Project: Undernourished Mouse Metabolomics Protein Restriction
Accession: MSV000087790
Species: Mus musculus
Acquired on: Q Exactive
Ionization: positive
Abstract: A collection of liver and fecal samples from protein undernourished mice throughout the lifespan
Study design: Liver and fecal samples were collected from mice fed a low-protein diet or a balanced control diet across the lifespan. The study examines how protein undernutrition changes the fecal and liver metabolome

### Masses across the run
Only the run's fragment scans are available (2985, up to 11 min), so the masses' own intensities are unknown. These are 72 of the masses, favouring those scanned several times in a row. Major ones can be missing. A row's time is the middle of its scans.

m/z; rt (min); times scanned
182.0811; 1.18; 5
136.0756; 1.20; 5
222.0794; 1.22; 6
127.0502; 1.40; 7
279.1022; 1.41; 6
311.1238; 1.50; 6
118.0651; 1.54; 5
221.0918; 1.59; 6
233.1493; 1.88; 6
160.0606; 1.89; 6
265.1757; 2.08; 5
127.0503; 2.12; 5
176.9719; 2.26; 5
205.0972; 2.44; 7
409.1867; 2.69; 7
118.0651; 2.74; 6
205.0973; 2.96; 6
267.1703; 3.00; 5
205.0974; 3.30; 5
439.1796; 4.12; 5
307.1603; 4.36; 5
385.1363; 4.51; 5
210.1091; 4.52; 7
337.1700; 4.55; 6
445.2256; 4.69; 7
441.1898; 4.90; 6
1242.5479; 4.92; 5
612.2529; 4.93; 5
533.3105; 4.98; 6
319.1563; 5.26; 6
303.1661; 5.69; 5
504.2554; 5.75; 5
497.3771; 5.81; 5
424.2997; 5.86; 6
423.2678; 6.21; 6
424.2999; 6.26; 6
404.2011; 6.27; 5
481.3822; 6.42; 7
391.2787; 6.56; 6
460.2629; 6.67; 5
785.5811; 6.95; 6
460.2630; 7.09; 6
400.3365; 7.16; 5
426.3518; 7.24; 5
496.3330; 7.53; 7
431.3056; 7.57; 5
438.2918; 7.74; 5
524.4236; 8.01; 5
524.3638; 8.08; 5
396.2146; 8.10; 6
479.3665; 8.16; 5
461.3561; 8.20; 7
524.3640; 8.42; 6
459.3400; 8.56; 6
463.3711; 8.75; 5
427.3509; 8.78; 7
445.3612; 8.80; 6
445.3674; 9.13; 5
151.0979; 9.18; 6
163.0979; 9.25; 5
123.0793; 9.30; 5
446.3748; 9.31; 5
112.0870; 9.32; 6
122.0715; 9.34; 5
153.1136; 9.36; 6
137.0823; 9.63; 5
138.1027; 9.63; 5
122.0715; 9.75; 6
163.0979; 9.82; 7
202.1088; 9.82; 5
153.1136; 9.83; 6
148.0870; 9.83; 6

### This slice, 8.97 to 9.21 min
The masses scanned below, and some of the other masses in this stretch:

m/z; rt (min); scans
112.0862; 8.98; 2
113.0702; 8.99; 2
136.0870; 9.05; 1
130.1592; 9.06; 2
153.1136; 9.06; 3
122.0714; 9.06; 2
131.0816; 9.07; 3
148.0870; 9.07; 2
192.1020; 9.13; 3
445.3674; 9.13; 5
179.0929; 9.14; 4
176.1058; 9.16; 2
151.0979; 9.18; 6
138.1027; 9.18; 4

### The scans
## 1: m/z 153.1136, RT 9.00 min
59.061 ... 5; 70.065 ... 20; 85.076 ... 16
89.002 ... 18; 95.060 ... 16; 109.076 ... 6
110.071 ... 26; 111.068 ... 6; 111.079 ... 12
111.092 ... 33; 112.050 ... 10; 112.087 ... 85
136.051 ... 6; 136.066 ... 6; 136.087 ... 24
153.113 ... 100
The ion is C7H13N4+. Confidence 1.00.
Assigned peaks: 59.061 C2H7N2+ (C5H6N2 lost); 70.065 C4H8N+ (C3H5N3 lost); 85.076 C4H9N2+ (C3H4N2 lost); 95.060 C5H7N2+ (C2H6N2 lost); 109.076 C6H9N2+ (CH4N2 lost); 110.071 C5H8N3+ (C2H5N lost); 111.092 C6H11N2+ (CH2N2 lost); 112.087 C5H10N3+ (C2H3N lost); 136.087 C7H10N3+ (NH3 lost); 153.113 C7H13N4+ (precursor)

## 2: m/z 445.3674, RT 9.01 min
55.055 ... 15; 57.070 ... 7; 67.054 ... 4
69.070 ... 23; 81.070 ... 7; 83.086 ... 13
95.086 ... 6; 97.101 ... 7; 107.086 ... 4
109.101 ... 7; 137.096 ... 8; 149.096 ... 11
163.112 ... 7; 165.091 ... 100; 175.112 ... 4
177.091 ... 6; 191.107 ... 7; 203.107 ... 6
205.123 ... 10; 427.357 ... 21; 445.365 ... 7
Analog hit: alpha-TOCHOPHERYL ACETATE | CC(=O)Oc1c(C)c(C)c2c(c1C)CCC(C)(CCCC(C)CCCC(C)CCCC(C)C)O2 | [M+H]+ | delta -28.0313 | -C2H4. That gives C29H48O3 ([M+H]+). The link is tentative.
Assigned peaks: 55.055 C4H7+; 57.070 C4H9+; 67.054 C5H7+; 69.070 C5H9+; 81.070 C6H9+; 83.086 C6H11+; 95.086 C7H11+; 97.101 C7H13+; 107.086 C8H11+; 109.101 C8H13+; 137.096 C9H13O+; 149.096 C10H13O+; 165.091 C10H13O2+; 445.365 C29H49O3+ (precursor)

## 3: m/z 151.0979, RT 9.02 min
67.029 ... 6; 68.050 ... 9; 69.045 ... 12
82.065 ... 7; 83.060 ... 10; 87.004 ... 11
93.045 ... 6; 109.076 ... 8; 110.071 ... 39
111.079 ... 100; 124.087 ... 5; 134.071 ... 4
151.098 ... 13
The ion is C7H11N4+. Confidence 0.99.
Assigned peaks: 67.029 C3H3N2+ (C4H8N2 lost); 68.050 C4H6N+ (C3H5N3 lost); 69.045 C3H5N2+ (C4H6N2 lost); 82.065 C5H8N+ (C2H3N3 lost); 83.060 C4H7N2+ (C3H4N2 lost); 93.045 C5H5N2+ (C2H6N2 lost); 109.076 C6H9N2+ (CH2N2 lost); 110.071 C5H8N3+ (C2H3N lost); 124.087 C6H10N3+ (HCN lost); 134.071 C7H8N3+ (NH3 lost); 151.098 C7H11N4+ (precursor)

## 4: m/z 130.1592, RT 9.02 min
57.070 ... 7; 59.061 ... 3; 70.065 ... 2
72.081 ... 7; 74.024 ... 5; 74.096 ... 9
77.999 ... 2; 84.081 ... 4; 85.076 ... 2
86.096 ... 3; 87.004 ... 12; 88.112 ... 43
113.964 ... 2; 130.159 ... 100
The ion is C8H20N+. Confidence 1.00. Likely class: Organonitrogen compounds.
Assigned peaks: 57.070 C4H9+ (C4H11N lost); 72.081 C4H10N+ (C4H10 lost); 74.096 C4H12N+ (C4H8 lost); 86.096 C5H12N+ (C3H8 lost); 88.112 C5H14N+ (C3H6 lost); 130.159 C8H20N+ (precursor)

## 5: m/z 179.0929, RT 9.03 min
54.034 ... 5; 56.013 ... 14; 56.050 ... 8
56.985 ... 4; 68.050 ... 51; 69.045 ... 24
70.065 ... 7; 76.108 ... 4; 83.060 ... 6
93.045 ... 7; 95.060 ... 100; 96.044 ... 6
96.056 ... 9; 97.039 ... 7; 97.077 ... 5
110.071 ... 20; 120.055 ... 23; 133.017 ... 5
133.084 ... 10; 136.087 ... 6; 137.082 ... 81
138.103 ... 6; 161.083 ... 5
The ion is C8H11N4O+. Confidence 0.99.
Assigned peaks: 54.034 C3H4N+; 56.013 C2H2NO+; 56.050 C3H6N+; 68.050 C4H6N+; 69.045 C3H5N2+; 70.065 C4H8N+; 83.060 C4H7N2+ (C4H4N2O lost); 93.045 C5H5N2+ (C3H6N2O lost); 95.060 C5H7N2+ (C3H4N2O lost); 96.044 C5H6NO+ (C3H5N3 lost); 96.056 C4H6N3+ (C4H5NO lost); 97.039 C4H5N2O+ (C4H6N2 lost); 97.077 C5H9N2+ (C3H2N2O lost); 110.071 C5H8N3+ (C3H3NO lost); 120.055 C6H6N3+ (C2H5NO lost); 136.087 C7H10N3+ (HNCO lost); 137.082 C6H9N4+ (C2H2O lost)

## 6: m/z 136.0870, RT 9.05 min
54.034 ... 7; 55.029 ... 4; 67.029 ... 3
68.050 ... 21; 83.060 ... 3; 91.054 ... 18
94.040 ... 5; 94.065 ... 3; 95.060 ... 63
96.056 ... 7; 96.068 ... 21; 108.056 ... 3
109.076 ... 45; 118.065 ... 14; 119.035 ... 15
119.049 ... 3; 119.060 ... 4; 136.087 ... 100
The ion is C7H10N3+. Confidence 1.00.
Assigned peaks: 54.034 C3H4N+ (C4H6N2 lost); 55.029 C2H3N2+ (C5H7N lost); 67.029 C3H3N2+ (C4H7N lost); 68.050 C4H6N+ (C3H4N2 lost); 83.060 C4H7N2+ (C3H3N lost); 94.040 C4H4N3+ (C3H6 lost); 94.065 C6H8N+ (CH2N2 lost); 95.060 C5H7N2+ (C2H3N lost); 96.056 C4H6N3+ (C3H4 lost); 108.056 C5H6N3+ (C2H4 lost); 109.076 C6H9N2+ (HCN lost); 119.060 C7H7N2+ (NH3 lost); 136.087 C7H10N3+ (precursor)

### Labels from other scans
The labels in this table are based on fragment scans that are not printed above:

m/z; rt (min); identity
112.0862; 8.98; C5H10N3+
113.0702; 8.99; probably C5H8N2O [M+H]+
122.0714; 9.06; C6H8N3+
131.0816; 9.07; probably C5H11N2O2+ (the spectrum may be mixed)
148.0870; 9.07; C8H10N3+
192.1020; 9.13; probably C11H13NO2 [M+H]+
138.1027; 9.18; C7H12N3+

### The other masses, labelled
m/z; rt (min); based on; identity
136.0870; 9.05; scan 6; C7H10N3+
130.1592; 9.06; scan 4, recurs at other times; C8H20N+ (perhaps background, or a peak's tail)
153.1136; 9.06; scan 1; C7H13N4+
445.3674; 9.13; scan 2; probably C29H48O3 [M+H]+
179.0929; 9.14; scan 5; C8H11N4O+
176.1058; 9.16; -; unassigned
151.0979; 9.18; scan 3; C7H11N4+